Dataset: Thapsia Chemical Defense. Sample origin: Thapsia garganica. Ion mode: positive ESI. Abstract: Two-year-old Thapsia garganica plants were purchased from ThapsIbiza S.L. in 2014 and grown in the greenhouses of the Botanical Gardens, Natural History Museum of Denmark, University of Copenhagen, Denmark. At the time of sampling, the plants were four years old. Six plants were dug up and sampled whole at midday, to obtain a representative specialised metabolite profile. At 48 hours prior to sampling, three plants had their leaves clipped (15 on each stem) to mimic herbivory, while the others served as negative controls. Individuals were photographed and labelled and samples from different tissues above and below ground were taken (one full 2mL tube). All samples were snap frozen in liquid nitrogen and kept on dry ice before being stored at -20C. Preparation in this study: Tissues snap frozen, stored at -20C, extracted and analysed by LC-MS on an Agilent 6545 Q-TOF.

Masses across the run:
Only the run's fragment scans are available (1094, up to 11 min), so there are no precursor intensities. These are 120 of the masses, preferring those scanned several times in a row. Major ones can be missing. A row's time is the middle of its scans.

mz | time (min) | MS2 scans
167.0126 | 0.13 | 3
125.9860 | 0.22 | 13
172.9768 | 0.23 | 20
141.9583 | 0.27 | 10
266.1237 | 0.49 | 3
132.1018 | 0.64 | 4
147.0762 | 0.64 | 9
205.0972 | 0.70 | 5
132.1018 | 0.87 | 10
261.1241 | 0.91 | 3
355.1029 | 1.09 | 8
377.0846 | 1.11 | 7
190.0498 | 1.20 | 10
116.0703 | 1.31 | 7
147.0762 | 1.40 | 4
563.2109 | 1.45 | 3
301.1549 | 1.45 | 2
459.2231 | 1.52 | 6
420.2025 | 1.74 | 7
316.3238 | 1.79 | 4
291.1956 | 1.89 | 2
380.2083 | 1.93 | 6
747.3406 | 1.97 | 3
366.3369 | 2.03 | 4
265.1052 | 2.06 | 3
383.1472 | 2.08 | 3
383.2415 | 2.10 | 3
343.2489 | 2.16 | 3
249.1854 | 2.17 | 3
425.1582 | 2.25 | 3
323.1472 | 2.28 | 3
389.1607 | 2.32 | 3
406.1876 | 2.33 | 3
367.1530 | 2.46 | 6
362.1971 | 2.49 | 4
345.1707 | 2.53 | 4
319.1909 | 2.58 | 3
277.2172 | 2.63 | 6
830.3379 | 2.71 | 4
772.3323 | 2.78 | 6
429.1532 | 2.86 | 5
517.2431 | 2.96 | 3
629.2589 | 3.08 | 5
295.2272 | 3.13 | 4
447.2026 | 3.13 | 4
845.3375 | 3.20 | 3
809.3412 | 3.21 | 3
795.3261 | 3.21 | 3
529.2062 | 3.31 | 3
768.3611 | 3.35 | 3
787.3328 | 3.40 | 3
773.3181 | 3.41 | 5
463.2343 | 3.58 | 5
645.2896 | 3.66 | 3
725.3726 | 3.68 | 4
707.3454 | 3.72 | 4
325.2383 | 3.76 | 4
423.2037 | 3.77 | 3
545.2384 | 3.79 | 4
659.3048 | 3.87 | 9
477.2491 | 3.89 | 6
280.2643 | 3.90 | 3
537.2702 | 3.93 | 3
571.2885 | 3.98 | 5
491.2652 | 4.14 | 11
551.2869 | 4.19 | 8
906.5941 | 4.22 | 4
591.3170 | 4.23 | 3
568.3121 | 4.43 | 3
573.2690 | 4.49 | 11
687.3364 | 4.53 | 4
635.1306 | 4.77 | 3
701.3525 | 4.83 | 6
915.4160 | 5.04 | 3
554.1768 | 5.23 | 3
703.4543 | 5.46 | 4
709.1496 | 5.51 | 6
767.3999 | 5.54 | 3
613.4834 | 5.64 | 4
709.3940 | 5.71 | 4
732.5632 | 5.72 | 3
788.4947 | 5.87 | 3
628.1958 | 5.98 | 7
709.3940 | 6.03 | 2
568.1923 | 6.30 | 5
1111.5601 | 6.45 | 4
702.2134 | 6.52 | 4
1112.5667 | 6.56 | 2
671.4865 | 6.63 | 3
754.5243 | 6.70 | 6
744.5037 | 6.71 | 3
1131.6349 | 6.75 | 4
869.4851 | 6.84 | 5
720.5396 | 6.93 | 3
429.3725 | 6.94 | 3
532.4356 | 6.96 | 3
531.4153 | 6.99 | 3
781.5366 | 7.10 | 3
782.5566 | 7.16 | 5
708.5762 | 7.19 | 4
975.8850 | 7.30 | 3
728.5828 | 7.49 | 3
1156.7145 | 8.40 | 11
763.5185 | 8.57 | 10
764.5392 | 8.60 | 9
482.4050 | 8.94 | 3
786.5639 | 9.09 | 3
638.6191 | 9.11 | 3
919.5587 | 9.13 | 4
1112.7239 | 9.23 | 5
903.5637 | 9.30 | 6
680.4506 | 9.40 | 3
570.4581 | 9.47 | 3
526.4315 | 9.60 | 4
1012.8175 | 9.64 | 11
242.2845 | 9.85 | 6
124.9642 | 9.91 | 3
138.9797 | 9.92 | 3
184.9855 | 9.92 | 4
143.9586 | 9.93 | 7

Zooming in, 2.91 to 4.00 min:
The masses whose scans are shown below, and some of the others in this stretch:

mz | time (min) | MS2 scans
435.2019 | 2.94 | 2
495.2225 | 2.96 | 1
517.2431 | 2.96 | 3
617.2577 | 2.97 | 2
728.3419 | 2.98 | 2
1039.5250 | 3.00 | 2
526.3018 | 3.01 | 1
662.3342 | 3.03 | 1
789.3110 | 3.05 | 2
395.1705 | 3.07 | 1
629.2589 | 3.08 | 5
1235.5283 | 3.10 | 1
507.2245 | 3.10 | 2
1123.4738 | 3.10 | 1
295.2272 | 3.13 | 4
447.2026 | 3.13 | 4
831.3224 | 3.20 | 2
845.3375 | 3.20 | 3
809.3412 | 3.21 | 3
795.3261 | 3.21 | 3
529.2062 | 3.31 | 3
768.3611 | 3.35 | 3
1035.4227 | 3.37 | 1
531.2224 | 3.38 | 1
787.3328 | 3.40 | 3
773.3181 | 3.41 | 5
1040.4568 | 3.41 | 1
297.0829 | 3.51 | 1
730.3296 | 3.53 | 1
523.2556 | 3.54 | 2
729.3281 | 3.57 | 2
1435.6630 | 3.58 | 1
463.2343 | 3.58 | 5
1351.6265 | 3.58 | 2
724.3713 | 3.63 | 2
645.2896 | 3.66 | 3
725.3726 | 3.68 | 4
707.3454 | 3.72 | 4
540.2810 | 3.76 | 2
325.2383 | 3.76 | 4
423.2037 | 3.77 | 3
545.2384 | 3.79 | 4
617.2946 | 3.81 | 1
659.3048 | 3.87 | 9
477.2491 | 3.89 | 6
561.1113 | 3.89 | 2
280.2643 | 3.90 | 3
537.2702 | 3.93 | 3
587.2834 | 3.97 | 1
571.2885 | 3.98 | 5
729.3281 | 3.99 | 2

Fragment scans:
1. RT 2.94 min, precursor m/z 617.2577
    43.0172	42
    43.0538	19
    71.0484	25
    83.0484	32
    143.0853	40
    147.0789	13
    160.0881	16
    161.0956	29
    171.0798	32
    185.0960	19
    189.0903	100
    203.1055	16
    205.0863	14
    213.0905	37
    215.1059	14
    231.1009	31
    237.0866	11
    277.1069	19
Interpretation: Tentatively CC=C(C)C(=O)OC1C(C)=C2C(C1OC(=O)CCC)C(C)(OC(C)=O)CC(OC(=O)CCC)C1(O)C2OC(=O)C1(C)O (C30H42O12, [M+Na]+). A better scan would help confirm this. (p = 0.63).
Peak formulas, by exact mass:
43.0172 = C2H3O+
43.0538 = C3H7+
71.0484 = C4H7O+
83.0484 = C5H7O+
143.0853 = C11H11+
160.0881 = C11H12O+•
161.0956 = C11H13O+
171.0798 = C12H11O+
185.0960 = C13H13O+
189.0903 = C12H13O2+
203.1055 = C13H15O2+
205.0863 = C12H13O3+
213.0905 = C14H13O2+
215.1059 = C14H15O2+
231.1009 = C14H15O3+
277.1069 = C15H17O5+
Chance of each structure for C30H42O12 [M+Na]+:
CC=C(C)C(=O)OC1C(C)=C2C(C1OC(=O)CCC)C(C)(OC(C)=O)CC(OC(=O)CCC)C1(O)C2OC(=O)C1(C)O 0.63
something else 0.37

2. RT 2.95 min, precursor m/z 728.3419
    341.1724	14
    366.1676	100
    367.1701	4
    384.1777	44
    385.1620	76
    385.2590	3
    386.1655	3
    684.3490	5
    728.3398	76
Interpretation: Ranked ion formulas (unconfirmed): C42H50NO10+ 0.15.

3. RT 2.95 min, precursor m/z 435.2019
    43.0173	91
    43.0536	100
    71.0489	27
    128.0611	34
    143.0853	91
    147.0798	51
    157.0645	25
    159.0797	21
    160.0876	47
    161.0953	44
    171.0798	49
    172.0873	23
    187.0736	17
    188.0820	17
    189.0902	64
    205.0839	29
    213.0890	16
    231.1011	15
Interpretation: Ion formula probably C23H31O8+. (p = 0.56).
Peak formulas, by exact mass:
43.0173 = C2H3O+
43.0536 = C3H7+
71.0489 = C4H7O+
128.0611 = C10H8+•
143.0853 = C11H11+
147.0798 = C10H11O+
157.0645 = C11H9O+
159.0797 = C11H11O+
160.0876 = C11H12O+•
161.0953 = C11H13O+
171.0798 = C12H11O+
172.0873 = C12H12O+•
188.0820 = C12H12O2+•
189.0902 = C12H13O2+
231.1011 = C14H15O3+

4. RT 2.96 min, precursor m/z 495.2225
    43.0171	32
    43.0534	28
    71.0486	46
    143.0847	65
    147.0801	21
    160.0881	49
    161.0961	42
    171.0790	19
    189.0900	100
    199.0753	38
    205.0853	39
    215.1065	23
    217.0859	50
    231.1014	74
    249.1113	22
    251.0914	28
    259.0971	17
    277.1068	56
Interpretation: Ranked ion formulas (unconfirmed): C25H35O10+ 0.81. Under C25H35O10+: assigned ions: 277.1068 C15H17O5+, 259.0971 C15H15O4+, 251.0914 C13H15O5+, 249.1113 C14H17O4+, 231.1014 C14H15O3+, 217.0859 C13H13O3+, 215.1065 C14H15O2+, 205.0853 C12H13O3+, 199.0753 C13H11O2+, 189.0900 C12H13O2+, 161.0961 C11H13O+, 147.0801 C10H11O+, 143.0847 C11H11+, 71.0486 C4H7O+, 43.0534 C3H7+, 43.0171 C2H3O+.

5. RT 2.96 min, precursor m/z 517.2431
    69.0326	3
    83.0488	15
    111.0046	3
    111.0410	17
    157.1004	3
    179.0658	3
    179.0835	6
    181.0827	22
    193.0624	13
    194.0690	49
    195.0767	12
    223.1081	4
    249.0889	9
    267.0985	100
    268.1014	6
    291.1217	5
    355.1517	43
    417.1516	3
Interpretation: Ion formula probably C28H37O9+. A better scan would help confirm this. Some main peaks are unassigned, so the spectrum may be mixed.

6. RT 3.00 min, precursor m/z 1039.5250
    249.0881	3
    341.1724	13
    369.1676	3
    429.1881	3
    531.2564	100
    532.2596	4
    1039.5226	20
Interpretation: Composition C54H80NaO18+; not identified further. Some main peaks are unassigned, so the spectrum may be mixed.

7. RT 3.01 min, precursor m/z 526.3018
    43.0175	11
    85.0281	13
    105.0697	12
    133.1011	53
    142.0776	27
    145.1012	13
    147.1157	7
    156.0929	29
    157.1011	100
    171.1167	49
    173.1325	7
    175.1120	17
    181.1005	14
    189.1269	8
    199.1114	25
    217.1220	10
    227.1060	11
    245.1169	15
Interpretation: Likely formula C27H40O9 ([M+NH4]+, ion C27H44NO9+). (p = 0.95).
Peak formulas, by exact mass:
43.0175 = C2H3O+
85.0281 = C4H5O2+
105.0697 = C8H9+
133.1011 = C10H13+
142.0776 = C11H10+•
145.1012 = C11H13+
147.1157 = C11H15+
156.0929 = C12H12+•
157.1011 = C12H13+
171.1167 = C13H15+
173.1325 = C13H17+
175.1120 = C12H15O+
181.1005 = C14H13+
189.1269 = C13H17O+
199.1114 = C14H15O+
217.1220 = C14H17O2+
227.1060 = C15H15O2+
245.1169 = C15H17O3+

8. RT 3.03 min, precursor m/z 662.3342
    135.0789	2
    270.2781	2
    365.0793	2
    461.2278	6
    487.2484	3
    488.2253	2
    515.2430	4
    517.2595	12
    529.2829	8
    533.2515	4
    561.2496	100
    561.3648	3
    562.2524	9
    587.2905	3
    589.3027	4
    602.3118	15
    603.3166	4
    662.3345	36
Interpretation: Likely formula C39H43N5O5 ([M+H]+, ion C39H44N5O5+). (p = 0.77).
Peak formulas, by exact mass:
461.2278 = C36H29+
515.2430 = C33H31N4O2+
517.2595 = C33H33N4O2+
529.2829 = C36H37N2O2+
561.2496 = C34H33N4O4+
602.3118 = C37H40N5O3+ (loss of C2H4O2)
662.3345 = precursor
Chance of each structure for C39H43N5O5 [M+H]+:
C=CC(=O)Nc1cc(Nc2cc(-c3cccc(NC(=O)c4ccc(C(C)(C)C)cc4)c3C)cn(C)c2=O)ccc1C(=O)N1CCCC(O)C1 0.07
C=CC(=O)Nc1cc(Nc2cc(-c3cccc(NC(=O)c4ccc(C(C)(C)C)cc4)c3C)cn(C)c2=O)ccc1C(=O)N1CCC(O)CC1 0.06
something else 0.87

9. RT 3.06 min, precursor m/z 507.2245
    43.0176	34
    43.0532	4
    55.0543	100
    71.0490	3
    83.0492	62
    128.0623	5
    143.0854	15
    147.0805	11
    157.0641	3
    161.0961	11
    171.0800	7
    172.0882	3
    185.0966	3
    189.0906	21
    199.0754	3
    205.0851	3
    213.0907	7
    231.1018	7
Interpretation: Ion formula probably C26H35O10+. (p = 0.59).
Peak formulas, by exact mass:
43.0176 = C2H3O+
55.0543 = C4H7+
83.0492 = C5H7O+
143.0854 = C11H11+
147.0805 = C10H11O+
161.0961 = C11H13O+
171.0800 = C12H11O+
189.0906 = C12H13O2+
213.0907 = C14H13O2+
231.1018 = C14H15O3+

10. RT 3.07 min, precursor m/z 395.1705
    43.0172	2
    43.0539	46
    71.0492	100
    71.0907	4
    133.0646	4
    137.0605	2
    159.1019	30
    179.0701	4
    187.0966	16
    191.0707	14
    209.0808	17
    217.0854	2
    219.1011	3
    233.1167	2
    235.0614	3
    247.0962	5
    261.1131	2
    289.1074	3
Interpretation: Ion formula probably C20H27O8+. (p = 0.51).
Peak formulas, by exact mass:
43.0539 = C3H7+
71.0492 = C4H7O+
133.0646 = C9H9O+
159.1019 = C8H15O3+
187.0966 = C9H15O4+
191.0707 = C11H11O3+
209.0808 = C11H13O4+
247.0962 = C14H15O4+
Chance of each structure for C20H28O9 [M+H-H2O]+:
CCCC(=O)OC(C)C(C)(O)C(=O)OC(C)C(O)c1cc(OC)c2c(c1)OCO2 0.18
something else 0.82

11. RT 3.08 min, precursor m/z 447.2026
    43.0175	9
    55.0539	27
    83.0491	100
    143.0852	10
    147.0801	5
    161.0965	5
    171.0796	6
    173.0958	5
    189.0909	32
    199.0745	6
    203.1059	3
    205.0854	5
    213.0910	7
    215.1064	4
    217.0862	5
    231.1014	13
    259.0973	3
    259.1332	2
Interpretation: Likely formula C24H30O8 ([M+H]+, ion C24H31O8+). (p = 0.81).
Peak formulas, by exact mass:
43.0175 = C2H3O+
55.0539 = C4H7+
83.0491 = C5H7O+
143.0852 = C11H11+
147.0801 = C10H11O+
161.0965 = C11H13O+
171.0796 = C12H11O+
173.0958 = C12H13O+
189.0909 = C12H13O2+
199.0745 = C13H11O2+
205.0854 = C12H13O3+
213.0910 = C14H13O2+
217.0862 = C13H13O3+
231.1014 = C14H15O3+

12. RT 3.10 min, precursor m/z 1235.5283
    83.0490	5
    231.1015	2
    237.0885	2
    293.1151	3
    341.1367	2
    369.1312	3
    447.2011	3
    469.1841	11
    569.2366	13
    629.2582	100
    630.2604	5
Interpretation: Ion formula probably C62H84NaO24+. Some main peaks are unassigned, so the spectrum may be mixed.

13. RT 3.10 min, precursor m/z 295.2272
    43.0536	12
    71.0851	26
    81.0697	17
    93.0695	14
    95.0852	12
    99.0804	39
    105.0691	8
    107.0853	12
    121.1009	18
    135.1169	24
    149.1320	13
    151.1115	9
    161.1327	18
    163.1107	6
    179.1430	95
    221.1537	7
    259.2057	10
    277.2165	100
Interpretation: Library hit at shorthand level: FA 18:3;O | C18H30O3 | [M+H]+.
Peak formulas, by exact mass:
81.0697 = C6H9+
93.0695 = C7H9+
95.0852 = C7H11+
99.0804 = C6H11O+
105.0691 = C8H9+
107.0853 = C8H11+
121.1009 = C9H13+
135.1169 = C10H15+
149.1320 = C11H17+
151.1115 = C10H15O+
161.1327 = C12H17+
163.1107 = C11H15O+
179.1430 = C12H19O+
221.1537 = C14H21O2+ (loss of C4H10O)
259.2057 = C18H27O+ (loss of 2 H2O)
277.2165 = C18H29O2+ (loss of H2O)

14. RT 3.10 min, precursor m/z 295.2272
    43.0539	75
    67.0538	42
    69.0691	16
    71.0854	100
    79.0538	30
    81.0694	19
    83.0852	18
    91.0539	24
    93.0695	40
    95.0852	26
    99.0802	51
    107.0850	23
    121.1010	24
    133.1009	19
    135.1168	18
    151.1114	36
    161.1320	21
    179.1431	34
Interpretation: Composition C18H31O3+; not identified further. (p = 1.00).
Peak formulas, by exact mass:
43.0539 = C3H7+
67.0538 = C5H7+
69.0691 = C5H9+
71.0854 = C5H11+
79.0538 = C6H7+
81.0694 = C6H9+
83.0852 = C6H11+
91.0539 = C7H7+
93.0695 = C7H9+
95.0852 = C7H11+
99.0802 = C6H11O+
107.0850 = C8H11+
121.1010 = C9H13+
133.1009 = C10H13+
135.1168 = C10H15+
151.1114 = C10H15O+
161.1320 = C12H17+
179.1431 = C12H19O+

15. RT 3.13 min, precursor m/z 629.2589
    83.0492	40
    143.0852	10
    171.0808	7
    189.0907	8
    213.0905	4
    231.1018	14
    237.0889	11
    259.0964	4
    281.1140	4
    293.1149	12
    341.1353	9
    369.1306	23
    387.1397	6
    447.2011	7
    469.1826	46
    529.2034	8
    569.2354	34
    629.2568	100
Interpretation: Ion formula probably C31H42NaO12+. (p = 0.56).
Peak formulas, by exact mass:
83.0492 = C5H7O+
143.0852 = C11H11+
171.0808 = C12H11O+
189.0907 = C12H13O2+
213.0905 = C14H13O2+
231.1018 = C14H15O3+
237.0889 = C14H14NaO2+
259.0964 = C15H15O4+
281.1140 = C16H18NaO3+
293.1149 = C17H18NaO3+
341.1353 = C18H22NaO5+
387.1397 = C19H24NaO7+
447.2011 = C24H31O8+
569.2354 = C29H38NaO10+ (loss of C2H4O2)
629.2568 = precursor

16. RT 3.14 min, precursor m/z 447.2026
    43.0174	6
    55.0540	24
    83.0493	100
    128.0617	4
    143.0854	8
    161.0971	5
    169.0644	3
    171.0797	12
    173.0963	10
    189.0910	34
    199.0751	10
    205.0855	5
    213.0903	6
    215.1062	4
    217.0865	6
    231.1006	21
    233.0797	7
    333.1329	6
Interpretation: Ion formula probably C24H31O8+. (p = 0.81).
Peak formulas, by exact mass:
43.0174 = C2H3O+
55.0540 = C4H7+
83.0493 = C5H7O+
143.0854 = C11H11+
171.0797 = C12H11O+
173.0963 = C12H13O+
189.0910 = C12H13O2+
199.0751 = C13H11O2+
205.0855 = C12H13O3+
213.0903 = C14H13O2+
217.0865 = C13H13O3+
231.1006 = C14H15O3+
233.0797 = C13H13O4+
333.1329 = C18H21O6+

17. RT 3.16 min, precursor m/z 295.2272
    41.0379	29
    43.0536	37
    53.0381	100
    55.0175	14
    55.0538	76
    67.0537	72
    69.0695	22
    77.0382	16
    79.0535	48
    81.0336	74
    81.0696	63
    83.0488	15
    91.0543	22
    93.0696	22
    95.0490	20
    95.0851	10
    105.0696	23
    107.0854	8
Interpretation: Composition C18H31O3+; not identified further. (p = 1.00).
Peak formulas, by exact mass:
41.0379 = C3H5+
43.0536 = C3H7+
53.0381 = C4H5+
55.0175 = C3H3O+
55.0538 = C4H7+
67.0537 = C5H7+
69.0695 = C5H9+
77.0382 = C6H5+
79.0535 = C6H7+
81.0336 = C5H5O+
81.0696 = C6H9+
83.0488 = C5H7O+
91.0543 = C7H7+
93.0696 = C7H9+
95.0490 = C6H7O+
95.0851 = C7H11+
105.0696 = C8H9+
107.0854 = C8H11+

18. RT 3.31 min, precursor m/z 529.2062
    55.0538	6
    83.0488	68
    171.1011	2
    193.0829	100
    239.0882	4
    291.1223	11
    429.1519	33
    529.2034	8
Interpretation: [M+Na]+ of C26H34O10, probably Neohelmanthicin A, CC=C(C)C(=O)OC(c1cc(OC)c2c(c1)OCO2)C(C)OC(=O)C(C)(O)C(C)OC(=O)C(C)=CC. (p = 0.73). Likely class: Benzodioxoles.
Peak formulas, by exact mass:
55.0538 = C4H7+
83.0488 = C5H7O+
193.0829 = C9H14NaO3+
291.1223 = C16H19O5+
529.2034 = precursor
Chance of each structure for C26H34O10 [M+Na]+:
Neohelmanthicin A, CC=C(C)C(=O)OC(c1cc(OC)c2c(c1)OCO2)C(C)OC(=O)C(C)(O)C(C)OC(=O)C(C)=CC 0.73
CC=C(C)C(=O)OC(c1cc(OC)c2c(c1)OCO2)C(C)OC(=O)C(C)(OC(=O)C(C)=CC)C(C)O 0.03
something else 0.24

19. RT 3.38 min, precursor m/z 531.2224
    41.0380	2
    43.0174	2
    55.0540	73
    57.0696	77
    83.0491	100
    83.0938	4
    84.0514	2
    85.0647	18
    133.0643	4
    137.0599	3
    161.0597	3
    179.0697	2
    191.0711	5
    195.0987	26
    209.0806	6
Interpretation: Tentatively CC=C(C)C(=O)OC(c1cc(OC)c2c(c1)OCO2)C(C)OC(=O)C(C)(O)C(C)OC(=O)CC(C)C or a related isomer (C26H36O10, [M+Na]+). (p = 0.53).
Peak formulas, by exact mass:
55.0540 = C4H7+
57.0696 = C4H9+
83.0491 = C5H7O+
85.0647 = C5H9O+
195.0987 = C9H16NaO3+
209.0806 = C11H13O4+
Chance of each structure for C26H36O10 [M+Na]+:
CC=C(C)C(=O)OC(c1cc(OC)c2c(c1)OCO2)C(C)OC(=O)C(C)(O)C(C)OC(=O)CC(C)C 0.34
CC=C(C)C(=O)OC(c1cc(OC)c2c(c1)OCO2)C(C)OC(=O)C(C)(O)C(C)OC(=O)C(C)CC 0.15
COc1cc(C(OC(=O)C=C(C)C)C(C)OC(=O)C(C)(O)C(C)OC(=O)CC(C)C)cc2c1OCO2 0.05
something else 0.46

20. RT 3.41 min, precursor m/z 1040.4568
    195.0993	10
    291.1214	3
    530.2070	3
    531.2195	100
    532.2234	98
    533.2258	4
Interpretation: Composition C52H72NaO20+; not identified further. The selected precursor is its M+1 isotope peak.

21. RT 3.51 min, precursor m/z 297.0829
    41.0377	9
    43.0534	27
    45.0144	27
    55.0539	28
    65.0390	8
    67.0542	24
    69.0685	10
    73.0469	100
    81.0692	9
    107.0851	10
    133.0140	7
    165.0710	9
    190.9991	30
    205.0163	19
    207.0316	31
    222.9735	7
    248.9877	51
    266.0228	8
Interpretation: Likely siloxane background ion. A better scan would help confirm this. (p = 0.93)

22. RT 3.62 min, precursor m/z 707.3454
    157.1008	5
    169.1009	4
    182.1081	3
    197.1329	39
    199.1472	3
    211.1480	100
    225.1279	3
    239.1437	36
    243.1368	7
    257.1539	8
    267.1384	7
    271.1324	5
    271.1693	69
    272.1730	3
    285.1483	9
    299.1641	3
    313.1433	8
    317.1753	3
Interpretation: Ranked ion formulas (unconfirmed): C33H55O16+ 0.14; C40H51O11+ 0.11; C28H55N2O18+ 0.10.

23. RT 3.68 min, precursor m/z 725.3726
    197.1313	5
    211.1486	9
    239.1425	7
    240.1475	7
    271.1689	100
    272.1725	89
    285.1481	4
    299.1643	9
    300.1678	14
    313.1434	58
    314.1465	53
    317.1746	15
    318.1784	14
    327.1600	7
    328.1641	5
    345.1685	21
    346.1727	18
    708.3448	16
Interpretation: Neutral losses: NH3 to 708.3448. Ranked ion formulas (unconfirmed): C32H57N2O16+ 0.25.

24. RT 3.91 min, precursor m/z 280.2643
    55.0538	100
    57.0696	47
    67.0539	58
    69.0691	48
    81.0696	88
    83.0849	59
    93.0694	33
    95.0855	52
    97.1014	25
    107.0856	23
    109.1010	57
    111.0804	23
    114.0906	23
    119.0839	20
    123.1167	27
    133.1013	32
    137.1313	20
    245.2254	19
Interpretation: Composition C18H34NO+; not identified further. (p = 1.00).
Peak formulas, by exact mass:
55.0538 = C4H7+
57.0696 = C4H9+
67.0539 = C5H7+
69.0691 = C5H9+
81.0696 = C6H9+
83.0849 = C6H11+
93.0694 = C7H9+
95.0855 = C7H11+
97.1014 = C7H13+
107.0856 = C8H11+
109.1010 = C8H13+
111.0804 = C7H11O+
114.0906 = C6H12NO+
123.1167 = C9H15+
133.1013 = C10H13+
137.1313 = C10H17+
245.2254 = C18H29+ (loss of H2O + NH3)

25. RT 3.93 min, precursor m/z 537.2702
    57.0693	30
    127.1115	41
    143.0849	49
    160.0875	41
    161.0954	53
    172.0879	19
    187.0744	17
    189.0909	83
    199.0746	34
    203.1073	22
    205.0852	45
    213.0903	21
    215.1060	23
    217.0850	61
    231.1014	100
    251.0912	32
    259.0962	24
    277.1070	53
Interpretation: Likely formula C28H40O10 ([M+H]+, ion C28H41O10+). (p = 0.85).
Peak formulas, by exact mass:
57.0693 = C4H9+
127.1115 = C8H15O+
143.0849 = C11H11+
160.0875 = C11H12O+•
161.0954 = C11H13O+
172.0879 = C12H12O+•
187.0744 = C12H11O2+
189.0909 = C12H13O2+
199.0746 = C13H11O2+
203.1073 = C13H15O2+
205.0852 = C12H13O3+
213.0903 = C14H13O2+
215.1060 = C14H15O2+
217.0850 = C13H13O3+
231.1014 = C14H15O3+
251.0912 = C13H15O5+
259.0962 = C15H15O4+
277.1070 = C15H17O5+

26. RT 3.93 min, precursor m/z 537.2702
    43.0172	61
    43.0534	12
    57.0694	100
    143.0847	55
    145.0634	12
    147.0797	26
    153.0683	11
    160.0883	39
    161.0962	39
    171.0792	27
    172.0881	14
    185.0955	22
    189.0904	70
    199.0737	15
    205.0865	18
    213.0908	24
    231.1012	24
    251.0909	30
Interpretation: Composition C28H41O10+; not identified further. (p = 0.93).
Peak formulas, by exact mass:
43.0172 = C2H3O+
43.0534 = C3H7+
57.0694 = C4H9+
143.0847 = C11H11+
147.0797 = C10H11O+
160.0883 = C11H12O+•
161.0962 = C11H13O+
171.0792 = C12H11O+
172.0881 = C12H12O+•
185.0955 = C13H13O+
189.0904 = C12H13O2+
205.0865 = C12H13O3+
213.0908 = C14H13O2+
231.1012 = C14H15O3+
251.0909 = C13H15O5+

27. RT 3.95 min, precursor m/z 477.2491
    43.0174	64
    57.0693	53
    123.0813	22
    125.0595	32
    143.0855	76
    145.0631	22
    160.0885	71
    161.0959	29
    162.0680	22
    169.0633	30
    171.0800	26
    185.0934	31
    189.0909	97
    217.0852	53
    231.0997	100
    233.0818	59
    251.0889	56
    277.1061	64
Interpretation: Ion formula probably C26H37O8+. Possibly formed in the source. (p = 0.89).
Peak formulas, by exact mass:
43.0174 = C2H3O+
57.0693 = C4H9+
125.0595 = C7H9O2+
143.0855 = C11H11+
160.0885 = C11H12O+•
161.0959 = C11H13O+
162.0680 = C10H10O2+•
171.0800 = C12H11O+
189.0909 = C12H13O2+
217.0852 = C13H13O3+
277.1061 = C15H17O5+

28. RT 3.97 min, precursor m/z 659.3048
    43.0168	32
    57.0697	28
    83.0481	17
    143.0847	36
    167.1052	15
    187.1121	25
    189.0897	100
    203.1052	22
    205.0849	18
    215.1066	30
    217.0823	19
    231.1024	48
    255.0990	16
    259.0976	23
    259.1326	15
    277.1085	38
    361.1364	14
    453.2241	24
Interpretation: Likely formula C33H48O12 ([M+Na]+, ion C33H48NaO12+). A better scan would help confirm this. (p = 0.78).
Peak formulas, by exact mass:
43.0168 = C2H3O+
57.0697 = C4H9+
83.0481 = C5H7O+
143.0847 = C11H11+
187.1121 = C13H15O+
189.0897 = C12H13O2+
203.1052 = C13H15O2+
205.0849 = C12H13O3+
215.1066 = C14H15O2+
217.0823 = C11H14NaO3+
255.0990 = C14H16NaO3+
259.1326 = C16H19O3+
Chance of each structure for C33H48O12 [M+Na]+:
CC=C(C)C(=O)OC1C(C)=C2C(C1OC(=O)CCCCCC)C(C)(OC(C)=O)CC(OC(=O)CCC)C1(O)C2OC(=O)C1(C)O (in silico) 0.08
CC=C(C)C(=O)OC1C(C)=C2C(C1OC(=O)CCCCCCC)C(C)(OC(C)=O)CC(OC(=O)CC)C1(O)C2OC(=O)C1(C)O 0.06
CC=C(C)C(=O)OC1C(C)=C2C(C1OC(=O)CCCCC)C(C)(OC(C)=O)CC(OC(=O)CCC)C1(O)C2OC2OCOC21C 0.04
something else 0.82

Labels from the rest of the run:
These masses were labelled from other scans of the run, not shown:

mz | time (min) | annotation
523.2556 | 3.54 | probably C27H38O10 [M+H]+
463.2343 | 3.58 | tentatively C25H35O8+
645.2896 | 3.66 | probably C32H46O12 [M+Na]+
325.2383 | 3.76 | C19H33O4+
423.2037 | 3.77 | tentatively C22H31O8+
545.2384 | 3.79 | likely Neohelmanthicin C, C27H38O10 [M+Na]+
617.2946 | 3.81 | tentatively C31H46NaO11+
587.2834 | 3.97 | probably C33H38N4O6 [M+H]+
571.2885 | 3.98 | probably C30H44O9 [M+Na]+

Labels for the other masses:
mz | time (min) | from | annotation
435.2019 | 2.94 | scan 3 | tentatively C23H31O8+
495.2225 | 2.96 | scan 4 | unassigned
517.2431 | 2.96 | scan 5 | tentatively C28H37O9+ (the spectrum may be mixed)
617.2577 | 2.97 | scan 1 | tentatively CC=C(C)C(=O)OC1C(C)=C2C(C1OC(=O)CCC)C(C)(OC(C)=O)CC(OC(=O)CCC)C1(O)C2OC(=O)C1(C)O, C30H42O12 [M+Na]+
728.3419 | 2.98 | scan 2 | unassigned
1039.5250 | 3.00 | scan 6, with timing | probably [2M+Na]+ of the molecule that gives 526.3018 (C27H40O9)
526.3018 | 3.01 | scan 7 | probably C27H40O9 [M+NH4]+
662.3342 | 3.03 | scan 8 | probably C39H43N5O5 [M+H]+
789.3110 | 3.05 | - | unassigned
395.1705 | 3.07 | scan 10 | tentatively C20H27O8+
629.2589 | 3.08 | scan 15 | tentatively C31H42NaO12+
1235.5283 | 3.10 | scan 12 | tentatively C62H84NaO24+ (the spectrum may be mixed)
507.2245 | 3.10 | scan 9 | tentatively C26H35O10+
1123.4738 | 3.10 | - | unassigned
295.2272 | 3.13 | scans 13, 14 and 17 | putatively FA 18:3;O, C18H30O3 [M+H]+
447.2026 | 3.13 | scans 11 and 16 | probably C24H30O8 [M+H]+
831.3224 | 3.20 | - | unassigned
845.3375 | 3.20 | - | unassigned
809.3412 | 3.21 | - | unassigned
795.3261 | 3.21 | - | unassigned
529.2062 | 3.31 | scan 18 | likely Neohelmanthicin A, C26H34O10 [M+Na]+
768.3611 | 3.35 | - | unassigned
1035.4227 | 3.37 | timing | probably [2M+Na]+ of the molecule that gives 529.2062 (likely Neohelmanthicin A)
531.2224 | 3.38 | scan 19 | tentatively CC=C(C)C(=O)OC(c1cc(OC)c2c(c1)OCO2)C(C)OC(=O)C(C)(O)C(C)OC(=O)CC(C)C or an isomer, C26H36O10 [M+Na]+
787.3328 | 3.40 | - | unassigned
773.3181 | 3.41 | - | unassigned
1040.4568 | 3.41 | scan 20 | perhaps an isotope peak of C52H72NaO20+
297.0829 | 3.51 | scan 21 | probably a siloxane background ion
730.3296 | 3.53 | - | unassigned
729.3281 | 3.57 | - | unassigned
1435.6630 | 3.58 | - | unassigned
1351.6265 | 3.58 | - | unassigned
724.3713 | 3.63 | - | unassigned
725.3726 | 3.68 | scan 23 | unassigned
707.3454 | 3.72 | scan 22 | unassigned
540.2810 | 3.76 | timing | probably [M+NH4]+ of the molecule that gives 545.2384 (likely Neohelmanthicin C)
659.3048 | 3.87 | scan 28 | probably C33H48O12 [M+Na]+
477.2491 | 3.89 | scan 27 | tentatively C26H37O8+
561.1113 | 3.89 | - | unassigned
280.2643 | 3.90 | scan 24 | C18H34NO+
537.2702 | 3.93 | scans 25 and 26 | probably C28H40O10 [M+H]+
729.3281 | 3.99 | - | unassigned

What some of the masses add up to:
- At 3.01 min, 2 masses probably come from one molecule, C27H40O9: 526.3018 [M+NH4]+ and 1039.5250 [2M+Na]+.
- At 3.31 min, 2 masses probably come from one molecule, likely Neohelmanthicin A (C26H34O10): 529.2062 [M+Na]+ and 1035.4227 [2M+Na]+.
- At 3.79 min, 2 masses probably come from one molecule, likely Neohelmanthicin C (C27H38O10): 545.2384 [M+Na]+ and 540.2810 [M+NH4]+.